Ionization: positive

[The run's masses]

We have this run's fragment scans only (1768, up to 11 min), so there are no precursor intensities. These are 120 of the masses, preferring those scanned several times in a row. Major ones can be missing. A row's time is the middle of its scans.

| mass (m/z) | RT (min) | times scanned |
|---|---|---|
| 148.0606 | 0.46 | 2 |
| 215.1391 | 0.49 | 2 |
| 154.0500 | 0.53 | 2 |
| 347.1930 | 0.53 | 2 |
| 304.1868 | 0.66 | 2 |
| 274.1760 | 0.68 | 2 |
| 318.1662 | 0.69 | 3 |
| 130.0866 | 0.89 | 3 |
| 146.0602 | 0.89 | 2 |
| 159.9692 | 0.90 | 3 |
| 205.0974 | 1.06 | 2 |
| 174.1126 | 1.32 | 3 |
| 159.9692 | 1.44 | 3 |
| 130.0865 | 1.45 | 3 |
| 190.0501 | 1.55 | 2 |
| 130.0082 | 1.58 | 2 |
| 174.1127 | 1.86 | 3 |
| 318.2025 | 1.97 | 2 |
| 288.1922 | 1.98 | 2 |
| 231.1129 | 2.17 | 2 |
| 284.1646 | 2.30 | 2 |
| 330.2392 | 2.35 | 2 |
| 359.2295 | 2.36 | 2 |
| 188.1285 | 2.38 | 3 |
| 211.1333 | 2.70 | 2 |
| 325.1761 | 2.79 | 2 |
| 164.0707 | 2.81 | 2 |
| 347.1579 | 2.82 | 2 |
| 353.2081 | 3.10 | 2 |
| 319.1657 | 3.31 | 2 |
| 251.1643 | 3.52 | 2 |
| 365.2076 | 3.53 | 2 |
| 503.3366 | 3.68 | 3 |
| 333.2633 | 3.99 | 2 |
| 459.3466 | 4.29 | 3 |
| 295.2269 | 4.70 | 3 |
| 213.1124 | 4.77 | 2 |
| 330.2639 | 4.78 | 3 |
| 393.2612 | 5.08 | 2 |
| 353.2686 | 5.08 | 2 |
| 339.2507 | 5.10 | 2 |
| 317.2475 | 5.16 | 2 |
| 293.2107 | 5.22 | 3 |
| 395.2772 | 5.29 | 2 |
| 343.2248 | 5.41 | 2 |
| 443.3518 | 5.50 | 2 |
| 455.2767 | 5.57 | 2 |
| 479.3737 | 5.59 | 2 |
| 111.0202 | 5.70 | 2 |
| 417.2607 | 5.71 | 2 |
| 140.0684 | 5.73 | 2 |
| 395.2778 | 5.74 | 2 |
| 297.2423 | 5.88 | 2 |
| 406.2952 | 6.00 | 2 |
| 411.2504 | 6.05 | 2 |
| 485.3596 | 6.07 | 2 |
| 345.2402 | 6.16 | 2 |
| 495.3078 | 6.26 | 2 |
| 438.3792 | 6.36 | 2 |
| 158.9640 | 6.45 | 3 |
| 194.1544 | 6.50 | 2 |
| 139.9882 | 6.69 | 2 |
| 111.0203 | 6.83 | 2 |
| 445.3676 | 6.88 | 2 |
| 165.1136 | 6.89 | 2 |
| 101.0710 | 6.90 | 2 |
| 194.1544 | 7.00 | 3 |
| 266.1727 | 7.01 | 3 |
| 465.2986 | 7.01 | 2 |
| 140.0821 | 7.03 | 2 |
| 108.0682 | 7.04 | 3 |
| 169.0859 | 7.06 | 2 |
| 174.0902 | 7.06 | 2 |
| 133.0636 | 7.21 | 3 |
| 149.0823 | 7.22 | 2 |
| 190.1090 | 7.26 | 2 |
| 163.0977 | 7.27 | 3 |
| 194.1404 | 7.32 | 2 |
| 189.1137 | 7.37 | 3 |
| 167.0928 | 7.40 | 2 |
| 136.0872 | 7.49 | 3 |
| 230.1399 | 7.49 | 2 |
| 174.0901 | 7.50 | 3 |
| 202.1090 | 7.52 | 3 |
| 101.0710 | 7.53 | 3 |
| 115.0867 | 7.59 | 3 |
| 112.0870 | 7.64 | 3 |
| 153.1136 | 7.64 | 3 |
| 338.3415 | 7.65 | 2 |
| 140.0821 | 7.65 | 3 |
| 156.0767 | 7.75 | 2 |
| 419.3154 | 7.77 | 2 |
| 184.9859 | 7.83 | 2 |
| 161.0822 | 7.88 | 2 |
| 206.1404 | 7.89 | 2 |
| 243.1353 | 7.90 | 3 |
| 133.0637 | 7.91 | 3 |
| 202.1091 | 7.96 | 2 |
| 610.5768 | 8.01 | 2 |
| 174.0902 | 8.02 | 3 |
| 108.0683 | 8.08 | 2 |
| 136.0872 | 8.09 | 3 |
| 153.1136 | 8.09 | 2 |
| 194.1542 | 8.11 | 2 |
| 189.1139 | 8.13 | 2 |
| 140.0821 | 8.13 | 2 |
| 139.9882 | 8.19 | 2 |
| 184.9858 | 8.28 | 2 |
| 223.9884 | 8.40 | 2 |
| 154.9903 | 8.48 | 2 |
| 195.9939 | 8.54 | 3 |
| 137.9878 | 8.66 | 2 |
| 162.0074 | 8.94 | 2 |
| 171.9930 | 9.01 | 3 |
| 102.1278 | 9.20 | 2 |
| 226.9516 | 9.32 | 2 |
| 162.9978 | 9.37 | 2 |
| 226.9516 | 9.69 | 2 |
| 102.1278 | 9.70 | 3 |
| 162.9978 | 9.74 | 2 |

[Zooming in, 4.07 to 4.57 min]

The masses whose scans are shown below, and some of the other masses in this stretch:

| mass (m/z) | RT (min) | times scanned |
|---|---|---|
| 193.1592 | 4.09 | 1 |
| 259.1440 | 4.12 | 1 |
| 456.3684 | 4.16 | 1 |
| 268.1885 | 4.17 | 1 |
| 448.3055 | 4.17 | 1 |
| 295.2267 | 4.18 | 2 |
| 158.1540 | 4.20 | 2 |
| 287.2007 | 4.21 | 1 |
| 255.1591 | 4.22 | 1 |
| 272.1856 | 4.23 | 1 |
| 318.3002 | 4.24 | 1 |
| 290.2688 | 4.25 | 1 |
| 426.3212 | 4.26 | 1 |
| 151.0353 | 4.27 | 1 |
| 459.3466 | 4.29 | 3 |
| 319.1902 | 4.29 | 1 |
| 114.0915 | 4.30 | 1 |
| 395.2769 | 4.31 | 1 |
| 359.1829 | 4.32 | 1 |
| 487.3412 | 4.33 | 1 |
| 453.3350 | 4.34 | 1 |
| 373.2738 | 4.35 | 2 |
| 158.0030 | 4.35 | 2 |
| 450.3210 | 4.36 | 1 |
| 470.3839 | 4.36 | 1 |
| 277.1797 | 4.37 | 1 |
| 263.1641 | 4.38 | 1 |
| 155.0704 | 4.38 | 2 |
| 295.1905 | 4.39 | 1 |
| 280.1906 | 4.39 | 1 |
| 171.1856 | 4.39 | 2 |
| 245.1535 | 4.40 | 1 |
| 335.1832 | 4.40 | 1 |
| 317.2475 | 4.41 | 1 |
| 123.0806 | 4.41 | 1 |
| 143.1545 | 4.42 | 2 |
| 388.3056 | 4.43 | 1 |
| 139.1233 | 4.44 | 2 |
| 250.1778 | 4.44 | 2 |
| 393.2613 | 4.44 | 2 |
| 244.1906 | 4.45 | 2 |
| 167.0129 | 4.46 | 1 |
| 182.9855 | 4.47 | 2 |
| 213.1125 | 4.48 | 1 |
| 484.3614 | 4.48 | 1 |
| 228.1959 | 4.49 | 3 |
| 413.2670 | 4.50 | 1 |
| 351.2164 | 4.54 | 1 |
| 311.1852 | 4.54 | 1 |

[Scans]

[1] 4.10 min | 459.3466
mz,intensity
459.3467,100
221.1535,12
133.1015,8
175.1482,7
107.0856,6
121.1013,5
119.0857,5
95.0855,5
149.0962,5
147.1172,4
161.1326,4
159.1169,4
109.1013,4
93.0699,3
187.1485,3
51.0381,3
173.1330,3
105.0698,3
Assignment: C29H47O4+; most likely C29H46O4 as [M+H]+. No structure assigned. Estimated probability 0.74.
Peaks: 93.0699 C7H9+; 95.0855 C7H11+; 105.0698 C8H9+; 107.0856 C8H11+; 109.1013 C8H13+; 119.0857 C9H11+; 121.1013 C9H13+; 133.1015 C10H13+; 147.1172 C11H15+; 149.0962 C10H13O+; 159.1169 C12H15+; 161.1326 C12H17+; 173.1330 C13H17+; 175.1482 C13H19+; 187.1485 C14H19+; 221.1535 C14H21O2+; 459.3467 C29H47O4+ (precursor)

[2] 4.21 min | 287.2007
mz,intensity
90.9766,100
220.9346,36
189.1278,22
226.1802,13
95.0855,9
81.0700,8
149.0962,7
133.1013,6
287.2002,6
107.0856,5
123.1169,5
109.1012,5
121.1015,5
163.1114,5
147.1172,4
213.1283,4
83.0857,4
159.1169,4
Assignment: Ion formula probably C19H27O2+. Some main peaks are unassigned, so the spectrum may be mixed.

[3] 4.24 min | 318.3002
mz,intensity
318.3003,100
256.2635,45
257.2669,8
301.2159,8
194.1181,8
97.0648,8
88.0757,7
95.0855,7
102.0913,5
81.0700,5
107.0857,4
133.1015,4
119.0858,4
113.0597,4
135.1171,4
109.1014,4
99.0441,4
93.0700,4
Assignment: Ion formula probably C18H40NO3+. Estimated probability 0.85.
Peaks: 81.0700 C6H9+; 88.0757 C4H10NO+; 93.0700 C7H9+; 95.0855 C7H11+; 97.0648 C6H9O+; 99.0441 C5H7O2+; 102.0913 C5H12NO+; 107.0857 C8H11+; 109.1014 C8H13+; 113.0597 C6H9O2+; 119.0858 C9H11+; 133.1015 C10H13+; 135.1171 C10H15+; 256.2635 C16H34NO+ loss of C2H6O2; 318.3003 C18H40NO3+ (precursor)

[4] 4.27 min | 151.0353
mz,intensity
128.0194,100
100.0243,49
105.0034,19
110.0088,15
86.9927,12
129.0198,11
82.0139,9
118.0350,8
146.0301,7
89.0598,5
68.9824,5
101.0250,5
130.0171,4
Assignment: Reads as magnesium adduct ion (MgC5H7N2O2+). Estimated probability 0.79.

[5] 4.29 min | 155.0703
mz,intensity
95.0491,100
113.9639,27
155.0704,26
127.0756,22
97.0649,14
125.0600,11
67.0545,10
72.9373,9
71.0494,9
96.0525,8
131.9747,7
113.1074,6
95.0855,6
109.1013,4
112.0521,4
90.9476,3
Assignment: Composition C8H11O3+; not identified further. Estimated probability 1.00.
Peaks: 67.0545 C5H7+ loss of C3H4O3; 71.0494 C4H7O+ loss of C4H4O2; 95.0491 C6H7O+ loss of C2H4O2; 97.0649 C6H9O+ loss of C2H2O2; 125.0600 C7H9O2+ loss of CH2O; 127.0756 C7H11O2+ loss of CO; 155.0704 C8H11O3+ (precursor)

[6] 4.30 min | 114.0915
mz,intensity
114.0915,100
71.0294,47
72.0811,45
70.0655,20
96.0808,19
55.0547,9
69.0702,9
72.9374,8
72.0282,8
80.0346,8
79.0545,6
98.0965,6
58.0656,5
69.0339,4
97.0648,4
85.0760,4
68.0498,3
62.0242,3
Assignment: C6H12NO+; most likely C6H11NO as [M+H]+. No structure assigned. Estimated probability 0.85.
Possible structures for C6H11NO [M+H]+ (probability): 0.08 3-iminohexan-2-one, CCCC(=N)C(C)=O; 0.05 2-Acetylpyrrolidine, CC(=O)C1CCCN1; 0.03 5-iminohexan-2-one, CC(=N)CCC(C)=O; 0.84 not listed
Peaks: 55.0547 C4H7+ loss of C2H5NO; 58.0656 C3H8N+ loss of C3H4O; 68.0498 C4H6N+ loss of C2H6O; 69.0339 C4H5O+ loss of C2H7N; 69.0702 C5H9+ loss of CH3NO; 70.0655 C4H8N+ loss of C2H4O; 72.0811 C4H10N+ loss of C2H2O; 79.0545 C6H7+ loss of H2O + NH3; 96.0808 C6H10N+ loss of H2O; 97.0648 C6H9O+ loss of NH3; 114.0915 C6H12NO+ (precursor)

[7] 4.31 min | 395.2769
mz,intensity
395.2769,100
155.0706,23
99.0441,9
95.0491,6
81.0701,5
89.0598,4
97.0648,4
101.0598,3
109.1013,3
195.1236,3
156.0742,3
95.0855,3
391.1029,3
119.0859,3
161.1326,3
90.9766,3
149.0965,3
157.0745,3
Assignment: Fragments with one fitting formula: 161.1326 C12H17+, 155.0706 C8H11O3+, 149.0965 C10H13O+, 119.0859 C9H11+, 109.1013 C8H13+, 101.0598 C5H9O2+, 99.0441 C5H7O2+, 97.0648 C6H9O+, 95.0855 C7H11+, 95.0491 C6H7O+, 89.0598 C4H9O2+, 81.0701 C6H9+. Often a marker: 89.0598 (polyethylene glycol unit); isomers are possible.

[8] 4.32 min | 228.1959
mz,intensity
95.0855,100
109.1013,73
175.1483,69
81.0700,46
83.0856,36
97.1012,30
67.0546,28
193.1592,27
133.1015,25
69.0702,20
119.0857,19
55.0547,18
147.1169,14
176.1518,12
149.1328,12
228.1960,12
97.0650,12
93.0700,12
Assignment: Composition C13H26NO2+; not identified further. Estimated probability 1.00. Class: Fatty Acyls.
Peaks: 55.0547 C4H7+ loss of C9H19NO2; 67.0546 C5H7+ loss of C8H19NO2; 69.0702 C5H9+ loss of C8H17NO2; 81.0700 C6H9+ loss of C7H17NO2; 83.0856 C6H11+ loss of C7H15NO2; 93.0700 C7H9+; 95.0855 C7H11+ loss of C6H15NO2; 97.0650 C6H9O+ loss of C7H17NO; 97.1012 C7H13+ loss of C6H13NO2; 109.1013 C8H13+ loss of C5H13NO2; 119.0857 C9H11+; 133.1015 C10H13+; 147.1169 C11H15+; 149.1328 C11H17+; 175.1483 C13H19+ loss of 2 H2O + NH3; 193.1592 C13H21O+ loss of H2O + NH3; 228.1960 C13H26NO2+ (precursor)

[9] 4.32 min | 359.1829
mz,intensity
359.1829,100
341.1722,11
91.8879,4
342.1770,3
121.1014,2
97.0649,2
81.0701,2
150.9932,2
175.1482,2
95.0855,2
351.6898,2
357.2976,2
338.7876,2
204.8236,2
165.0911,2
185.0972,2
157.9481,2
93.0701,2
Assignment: Ion formula probably C19H28NaO5+. Estimated probability 0.75.
Peaks: 81.0701 C6H9+; 93.0701 C7H9+; 95.0855 C7H11+; 97.0649 C6H9O+; 121.1014 C9H13+; 165.0911 C10H13O2+ loss of C9H15NaO3; 175.1482 C13H19+ loss of C6H9NaO5; 185.0972 C13H13O+; 341.1722 C19H26NaO4+ loss of H2O; 359.1829 C19H28NaO5+ (precursor)

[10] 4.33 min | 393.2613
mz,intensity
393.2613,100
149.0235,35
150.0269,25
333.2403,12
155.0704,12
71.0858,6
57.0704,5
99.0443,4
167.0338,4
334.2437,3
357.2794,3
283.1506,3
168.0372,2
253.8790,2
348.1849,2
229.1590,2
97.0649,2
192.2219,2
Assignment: C21H38NaO5+; most likely C21H38O5 as [M+Na]+. No structure assigned.

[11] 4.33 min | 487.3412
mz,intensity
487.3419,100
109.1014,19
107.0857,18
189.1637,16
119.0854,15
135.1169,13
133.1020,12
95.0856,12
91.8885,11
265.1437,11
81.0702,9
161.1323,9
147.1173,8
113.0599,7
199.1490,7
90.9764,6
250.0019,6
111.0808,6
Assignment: Composition C30H47O5+; not identified further. Estimated probability 0.97. Class: Prenol lipids.
Peaks: 81.0702 C6H9+; 95.0856 C7H11+; 107.0857 C8H11+; 109.1014 C8H13+; 111.0808 C7H11O+; 113.0599 C6H9O2+; 119.0854 C9H11+; 133.1020 C10H13+; 135.1169 C10H15+; 147.1173 C11H15+; 161.1323 C12H17+; 189.1637 C14H21+; 199.1490 C15H19+; 265.1437 C15H21O4+; 487.3419 C30H47O5+ (precursor)

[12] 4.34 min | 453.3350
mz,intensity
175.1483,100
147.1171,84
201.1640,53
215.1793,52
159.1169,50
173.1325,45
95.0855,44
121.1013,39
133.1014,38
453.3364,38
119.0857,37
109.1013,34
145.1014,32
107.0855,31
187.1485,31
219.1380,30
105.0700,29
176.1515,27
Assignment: Composition C30H45O3+; not identified further. Estimated probability 1.00. Class: Prenol lipids.
Peaks: 95.0855 C7H11+; 105.0700 C8H9+; 107.0855 C8H11+; 109.1013 C8H13+; 119.0857 C9H11+; 121.1013 C9H13+; 133.1014 C10H13+; 145.1014 C11H13+; 147.1171 C11H15+; 159.1169 C12H15+; 173.1325 C13H17+; 175.1483 C13H19+; 187.1485 C14H19+; 201.1640 C15H21+; 215.1793 C16H23+; 219.1380 C14H19O2+; 453.3364 C30H45O3+ (precursor)

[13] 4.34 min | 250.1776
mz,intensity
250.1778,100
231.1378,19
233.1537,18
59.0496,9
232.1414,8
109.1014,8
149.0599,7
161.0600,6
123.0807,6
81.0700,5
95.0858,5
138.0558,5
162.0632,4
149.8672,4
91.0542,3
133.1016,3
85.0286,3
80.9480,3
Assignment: Composition C13H25NNaO2+; not identified further. Another ion of the same compound would help confirm this.

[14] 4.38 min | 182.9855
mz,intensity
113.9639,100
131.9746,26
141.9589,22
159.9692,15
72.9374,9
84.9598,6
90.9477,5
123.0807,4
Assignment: Likely inorganic or metal-containing ion. Estimated probability 0.80.

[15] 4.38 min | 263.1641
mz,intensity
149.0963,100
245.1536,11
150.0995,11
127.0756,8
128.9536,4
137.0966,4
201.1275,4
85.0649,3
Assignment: Composition C16H23O3+; not identified further. Estimated probability 1.00.
Peaks: 127.0756 C7H11O2+ loss of C9H12O; 149.0963 C10H13O+ loss of C6H10O2; 245.1536 C16H21O2+ loss of H2O

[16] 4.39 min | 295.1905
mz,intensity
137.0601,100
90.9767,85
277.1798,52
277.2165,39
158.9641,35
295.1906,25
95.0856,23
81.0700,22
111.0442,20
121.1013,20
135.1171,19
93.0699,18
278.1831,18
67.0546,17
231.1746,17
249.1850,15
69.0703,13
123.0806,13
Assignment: [M+H]+ of C17H26O4; a weak lead is 6-Gingerol, CCCCCC(O)CC(=O)CCc1ccc(O)c(OC)c1 or something close to it. Estimated probability 0.63.
Possible structures for C17H26O4 [M+H]+ (probability): 0.18 6-Gingerol, CCCCCC(O)CC(=O)CCc1ccc(O)c(OC)c1; 0.04 Nordihydrocapsiate, COc1cc(COC(=O)CCCCCC(C)C)ccc1O; 0.78 not listed
Peaks: 67.0546 C5H7+; 69.0703 C5H9+; 81.0700 C6H9+; 93.0699 C7H9+; 95.0856 C7H11+; 111.0442 C6H7O2+ loss of C11H20O2; 121.1013 C9H13+ loss of C8H14O4; 123.0806 C8H11O+ loss of C9H16O3; 135.1171 C10H15+ loss of C7H12O4; 137.0601 C8H9O2+ loss of C9H18O2; 231.1746 C16H23O+ loss of CH2O2 + H2O; 249.1850 C16H25O2+ loss of CH2O2; 277.1798 C17H25O3+ loss of H2O; 295.1906 C17H27O4+ (precursor)

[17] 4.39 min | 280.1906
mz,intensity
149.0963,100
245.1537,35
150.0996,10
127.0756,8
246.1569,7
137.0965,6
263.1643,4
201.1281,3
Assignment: Composition C16H26NO3+; not identified further. Estimated probability 1.00.
Peaks: 127.0756 C7H11O2+ loss of C9H15NO; 137.0965 C9H13O+ loss of C7H13NO2; 149.0963 C10H13O+ loss of C6H13NO2; 245.1537 C16H21O2+ loss of H2O + NH3

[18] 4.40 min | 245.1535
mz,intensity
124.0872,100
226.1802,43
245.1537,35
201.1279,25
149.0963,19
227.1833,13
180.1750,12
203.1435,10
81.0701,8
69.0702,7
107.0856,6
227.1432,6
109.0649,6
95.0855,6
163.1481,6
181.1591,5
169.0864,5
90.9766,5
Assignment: Composition C16H21O2+; not identified further. Another ion of the same compound would help confirm this.

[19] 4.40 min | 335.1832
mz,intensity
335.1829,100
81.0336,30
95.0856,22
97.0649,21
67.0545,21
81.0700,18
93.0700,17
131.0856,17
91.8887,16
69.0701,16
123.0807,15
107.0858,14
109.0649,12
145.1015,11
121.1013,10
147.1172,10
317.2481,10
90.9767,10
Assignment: Ion formula probably C17H28NaO5+. Another ion of the same compound would help confirm this. Estimated probability 0.78.
Peaks: 67.0545 C5H7+; 69.0701 C5H9+; 81.0336 C5H5O+; 81.0700 C6H9+; 93.0700 C7H9+; 95.0856 C7H11+; 97.0649 C6H9O+; 107.0858 C8H11+; 109.0649 C7H9O+; 121.1013 C9H13+; 123.0807 C8H11O+; 131.0856 C10H11+; 145.1015 C11H13+; 147.1172 C11H15+ loss of C6H13NaO5; 335.1829 C17H28NaO5+ (precursor)

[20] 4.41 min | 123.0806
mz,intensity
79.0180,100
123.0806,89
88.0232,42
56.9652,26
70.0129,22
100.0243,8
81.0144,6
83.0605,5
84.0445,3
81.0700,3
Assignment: C8H11O+; most likely C8H10O as [M+H]+. No structure assigned. Estimated probability 0.99.
Peaks: 79.0180 C5H3O+ loss of C3H8; 123.0806 C8H11O+ (precursor)

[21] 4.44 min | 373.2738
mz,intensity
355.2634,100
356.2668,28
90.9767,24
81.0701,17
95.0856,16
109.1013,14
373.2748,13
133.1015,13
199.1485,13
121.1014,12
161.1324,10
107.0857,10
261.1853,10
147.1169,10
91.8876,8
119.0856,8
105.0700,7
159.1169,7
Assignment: Composition C24H37O3+; not identified further. Estimated probability 1.00. Class: Steroids and steroid derivatives.
Peaks: 81.0701 C6H9+; 95.0856 C7H11+; 105.0700 C8H9+; 107.0857 C8H11+; 109.1013 C8H13+; 119.0856 C9H11+; 121.1014 C9H13+; 133.1015 C10H13+; 147.1169 C11H15+; 159.1169 C12H15+; 161.1324 C12H17+; 199.1485 C15H19+ loss of C9H18O3; 261.1853 C17H25O2+ loss of C7H12O; 355.2634 C24H35O2+ loss of H2O; 373.2748 C24H37O3+ (precursor)

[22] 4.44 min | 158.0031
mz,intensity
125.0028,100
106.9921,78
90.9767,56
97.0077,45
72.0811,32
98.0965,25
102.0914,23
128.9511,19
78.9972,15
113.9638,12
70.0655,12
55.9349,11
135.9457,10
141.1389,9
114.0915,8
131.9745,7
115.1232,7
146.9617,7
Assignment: Unassigned.

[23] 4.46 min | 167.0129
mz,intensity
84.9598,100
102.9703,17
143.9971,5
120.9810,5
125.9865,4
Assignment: Likely inorganic or metal-containing ion. Estimated probability 0.80.

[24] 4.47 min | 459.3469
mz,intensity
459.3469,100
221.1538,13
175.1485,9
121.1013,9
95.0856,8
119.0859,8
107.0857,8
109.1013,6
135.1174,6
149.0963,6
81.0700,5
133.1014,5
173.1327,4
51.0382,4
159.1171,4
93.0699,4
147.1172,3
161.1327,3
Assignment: Level 3: related to the [M+H]+ ion of Methyl glycyrrhetinate, COC(=O)C1(C)CCC2(C)CCC3(C)C(=CC(=O)C4C5(C)CCC(O)C(C)(C)C5CCC43C)C2C1, with -C2H2 (-26.0157 Da). (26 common, 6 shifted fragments) Likely C29H46O4, observed as [M+H]+. The link is tentative.
Peaks: 81.0700 C6H9+; 93.0699 C7H9+; 95.0856 C7H11+; 107.0857 C8H11+; 109.1013 C8H13+; 119.0859 C9H11+; 121.1013 C9H13+; 133.1014 C10H13+; 135.1174 C10H15+; 147.1172 C11H15+; 149.0963 C10H13O+; 159.1171 C12H15+; 161.1327 C12H17+; 173.1327 C13H17+; 175.1485 C13H19+; 459.3469 C29H47O4+ (precursor)

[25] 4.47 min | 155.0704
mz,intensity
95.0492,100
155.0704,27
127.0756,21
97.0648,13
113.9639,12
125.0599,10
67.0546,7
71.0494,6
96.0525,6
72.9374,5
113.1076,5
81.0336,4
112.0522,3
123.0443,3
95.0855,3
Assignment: Composition C8H11O3+; not identified further. Estimated probability 1.00.
Peaks: 67.0546 C5H7+ loss of C3H4O3; 71.0494 C4H7O+ loss of C4H4O2; 81.0336 C5H5O+ loss of C3H6O2; 95.0492 C6H7O+ loss of C2H4O2; 97.0648 C6H9O+ loss of C2H2O2; 125.0599 C7H9O2+ loss of CH2O; 127.0756 C7H11O2+ loss of CO; 155.0704 C8H11O3+ (precursor)

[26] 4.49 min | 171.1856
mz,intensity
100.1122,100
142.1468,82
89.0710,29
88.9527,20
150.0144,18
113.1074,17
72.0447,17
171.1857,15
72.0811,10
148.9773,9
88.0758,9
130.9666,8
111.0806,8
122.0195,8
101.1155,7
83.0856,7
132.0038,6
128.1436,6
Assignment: C10H23N2+; most likely C10H22N2 as [M+H]+. No structure assigned. Estimated probability 0.82.
Peaks: 72.0811 C4H10N+ loss of C6H13N; 83.0856 C6H11+ loss of C4H12N2; 100.1122 C6H14N+ loss of C4H9N; 113.1074 C6H13N2+ loss of C4H10; 128.1436 C8H18N+ loss of C2H5N; 171.1857 C10H23N2+ (precursor)

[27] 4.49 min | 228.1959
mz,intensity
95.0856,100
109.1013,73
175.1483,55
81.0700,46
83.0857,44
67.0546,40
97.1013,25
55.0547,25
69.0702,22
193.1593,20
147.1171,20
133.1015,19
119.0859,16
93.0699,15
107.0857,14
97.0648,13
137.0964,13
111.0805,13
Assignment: Composition C13H26NO2+; not identified further. Estimated probability 1.00.
Peaks: 55.0547 C4H7+ loss of C9H19NO2; 67.0546 C5H7+ loss of C8H19NO2; 69.0702 C5H9+ loss of C8H17NO2; 81.0700 C6H9+ loss of C7H17NO2; 83.0857 C6H11+ loss of C7H15NO2; 93.0699 C7H9+; 95.0856 C7H11+ loss of C6H15NO2; 97.0648 C6H9O+ loss of C7H17NO; 97.1013 C7H13+ loss of C6H13NO2; 107.0857 C8H11+; 109.1013 C8H13+ loss of C5H13NO2; 111.0805 C7H11O+ loss of C6H15NO; 119.0859 C9H11+; 133.1015 C10H13+; 147.1171 C11H15+; 175.1483 C13H19+ loss of 2 H2O + NH3; 193.1593 C13H21O+ loss of H2O + NH3

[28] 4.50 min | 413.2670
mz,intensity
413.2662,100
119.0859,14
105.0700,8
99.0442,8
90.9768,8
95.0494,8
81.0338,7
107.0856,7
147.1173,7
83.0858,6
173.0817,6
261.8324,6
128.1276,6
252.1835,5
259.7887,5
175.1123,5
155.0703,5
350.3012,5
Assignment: Ion formula probably C24H38NaO4+. A better scan would help confirm this. Estimated probability 0.84.
Possible structures for C24H38O4 [M+Na]+ (probability): 0.08 3a,7k-chenodeoxy-cholic-acid, CC(CCC(=O)O)C1CCC2C3C(=O)CC4CC(O)CCC4(C)C3CCC12C; 0.04 tetradecyl (E)-3-(4-hydroxy-3-methoxyphenyl)prop-2-enoate, CCCCCCCCCCCCCCOC(=O)C=Cc1ccc(O)c(OC)c1; 0.88 not listed
Peaks: 81.0338 C5H5O+; 83.0858 C6H11+; 95.0494 C6H7O+; 99.0442 C5H7O2+; 105.0700 C8H9+; 107.0856 C8H11+; 119.0859 C9H11+; 147.1173 C11H15+; 155.0703 C8H11O3+; 173.0817 C8H13O4+; 175.1123 C12H15O+; 413.2662 C24H38NaO4+ (precursor)

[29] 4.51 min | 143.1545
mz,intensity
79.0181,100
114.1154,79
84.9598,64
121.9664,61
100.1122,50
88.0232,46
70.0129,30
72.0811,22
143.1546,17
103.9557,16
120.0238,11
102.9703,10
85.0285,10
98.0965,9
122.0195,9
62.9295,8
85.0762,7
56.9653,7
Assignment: C8H19N2+; most likely C8H18N2 as [M+H]+. No structure assigned. Some main peaks are unassigned, so the spectrum may be mixed.

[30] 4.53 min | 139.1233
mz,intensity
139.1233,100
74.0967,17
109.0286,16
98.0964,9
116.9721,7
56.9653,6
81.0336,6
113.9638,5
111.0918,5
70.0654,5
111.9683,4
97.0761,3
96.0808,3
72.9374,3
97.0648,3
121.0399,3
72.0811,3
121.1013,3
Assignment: Ion formula probably C8H15N2+. The call may need more than this one scan.

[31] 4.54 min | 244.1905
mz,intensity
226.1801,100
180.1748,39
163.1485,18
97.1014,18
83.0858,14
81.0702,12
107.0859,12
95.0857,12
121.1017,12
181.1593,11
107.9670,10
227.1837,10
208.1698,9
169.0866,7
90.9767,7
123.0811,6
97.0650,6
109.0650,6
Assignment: C13H26NO3+; most likely C13H25NO3 as [M+H]+. No structure assigned. Estimated probability 0.94. Class: Fatty Acyls.
Possible structures for C13H25NO3 [M+H]+ (probability): 0.21 13-amino-13-oxotridecanoic acid, NC(=O)CCCCCCCCCCCC(=O)O (in silico); 0.79 not listed
Peaks: 81.0702 C6H9+ loss of C7H17NO3; 83.0858 C6H11+ loss of C7H15NO3; 95.0857 C7H11+ loss of C6H15NO3; 97.0650 C6H9O+ loss of C7H17NO2; 97.1014 C7H13+ loss of C6H13NO3; 107.0859 C8H11+; 109.0650 C7H9O+; 121.1017 C9H13+; 123.0811 C8H11O+; 163.1485 C12H19+; 180.1748 C12H22N+ loss of CH2O2 + H2O; 181.1593 C12H21O+ loss of CH5NO2; 208.1698 C13H22NO+ loss of 2 H2O; 226.1801 C13H24NO2+ loss of H2O

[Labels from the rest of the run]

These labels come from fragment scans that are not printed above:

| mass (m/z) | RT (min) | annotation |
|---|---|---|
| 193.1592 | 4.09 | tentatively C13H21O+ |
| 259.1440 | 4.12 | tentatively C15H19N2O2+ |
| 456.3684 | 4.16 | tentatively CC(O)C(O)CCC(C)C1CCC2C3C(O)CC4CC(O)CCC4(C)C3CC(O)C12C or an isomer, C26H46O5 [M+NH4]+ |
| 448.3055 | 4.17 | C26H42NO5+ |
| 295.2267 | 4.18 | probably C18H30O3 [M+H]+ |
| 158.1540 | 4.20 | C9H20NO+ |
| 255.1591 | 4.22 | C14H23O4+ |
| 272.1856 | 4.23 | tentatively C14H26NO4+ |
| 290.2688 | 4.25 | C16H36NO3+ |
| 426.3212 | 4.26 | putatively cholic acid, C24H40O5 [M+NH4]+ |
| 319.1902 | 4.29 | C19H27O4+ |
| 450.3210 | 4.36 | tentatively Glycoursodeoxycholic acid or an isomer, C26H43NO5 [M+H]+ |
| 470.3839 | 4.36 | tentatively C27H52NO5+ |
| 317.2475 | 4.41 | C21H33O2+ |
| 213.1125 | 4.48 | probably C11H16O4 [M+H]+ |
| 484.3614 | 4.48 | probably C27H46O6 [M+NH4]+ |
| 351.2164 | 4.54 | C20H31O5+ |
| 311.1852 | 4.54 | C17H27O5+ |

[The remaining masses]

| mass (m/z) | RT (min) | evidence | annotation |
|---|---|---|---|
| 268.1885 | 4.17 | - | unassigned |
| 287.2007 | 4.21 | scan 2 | tentatively C19H27O2+ (the spectrum may be mixed) |
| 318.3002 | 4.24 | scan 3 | tentatively C18H40NO3+ |
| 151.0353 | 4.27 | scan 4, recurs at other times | probably a magnesium adduct ion (perhaps background, or a peak's tail) |
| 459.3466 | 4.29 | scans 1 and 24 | probably C29H46O4 [M+H]+ |
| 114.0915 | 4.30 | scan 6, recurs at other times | probably C6H11NO [M+H]+ (perhaps background, or a peak's tail) |
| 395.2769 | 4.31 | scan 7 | unassigned |
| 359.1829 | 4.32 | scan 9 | tentatively C19H28NaO5+ |
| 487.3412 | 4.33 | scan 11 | C30H47O5+ |
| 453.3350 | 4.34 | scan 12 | C30H45O3+ |
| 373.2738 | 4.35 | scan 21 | C24H37O3+ |
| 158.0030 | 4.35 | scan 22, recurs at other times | unassigned (perhaps background, or a peak's tail) |
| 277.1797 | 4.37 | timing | probably [M+H-H2O]+ of the molecule that gives 295.1905 (tentatively 6-Gingerol or an isomer) |
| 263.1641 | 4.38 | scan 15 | C16H23O3+ |
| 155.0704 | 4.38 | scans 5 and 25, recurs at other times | C8H11O3+ (perhaps background, or a peak's tail) |
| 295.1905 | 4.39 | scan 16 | tentatively 6-Gingerol or an isomer, C17H26O4 [M+H]+ |
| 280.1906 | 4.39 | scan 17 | C16H26NO3+ |
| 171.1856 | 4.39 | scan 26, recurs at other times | probably C10H22N2 [M+H]+ (perhaps background, or a peak's tail) |
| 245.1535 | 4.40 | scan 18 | probably C16H21O2+ |
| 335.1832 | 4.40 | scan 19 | tentatively C17H28NaO5+ |
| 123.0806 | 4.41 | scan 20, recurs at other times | probably C8H10O [M+H]+ (perhaps background, or a peak's tail) |
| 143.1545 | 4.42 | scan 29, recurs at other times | probably C8H18N2 [M+H]+ (the spectrum may be mixed) (perhaps background, or a peak's tail) |
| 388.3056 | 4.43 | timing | probably [M+NH4]+ of the molecule that gives 393.2613 (C21H38O5) |
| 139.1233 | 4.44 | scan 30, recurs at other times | tentatively C8H15N2+ (perhaps background, or a peak's tail) |
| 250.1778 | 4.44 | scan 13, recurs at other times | probably C13H25NNaO2+ (perhaps background, or a peak's tail) |
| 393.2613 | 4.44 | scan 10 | probably C21H38O5 [M+Na]+ |
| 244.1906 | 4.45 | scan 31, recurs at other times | probably C13H25NO3 [M+H]+ (perhaps background, or a peak's tail) |
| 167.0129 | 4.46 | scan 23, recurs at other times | probably an inorganic or metal-containing ion (perhaps background, or a peak's tail) |
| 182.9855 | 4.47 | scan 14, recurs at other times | probably an inorganic or metal-containing ion (perhaps background, or a peak's tail) |
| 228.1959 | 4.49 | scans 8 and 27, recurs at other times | C13H26NO2+ (perhaps background, or a peak's tail) |
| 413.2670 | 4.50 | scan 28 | tentatively C24H38NaO4+ |

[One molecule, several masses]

- At 4.39 min, 2 masses probably come from one molecule, tentatively 6-Gingerol or an isomer (C17H26O4): 295.1905 [M+H]+ and 277.1797 [M+H-H2O]+.
- At 4.44 min, 2 masses probably come from one molecule, C21H38O5: 393.2613 [M+Na]+ and 388.3056 [M+NH4]+.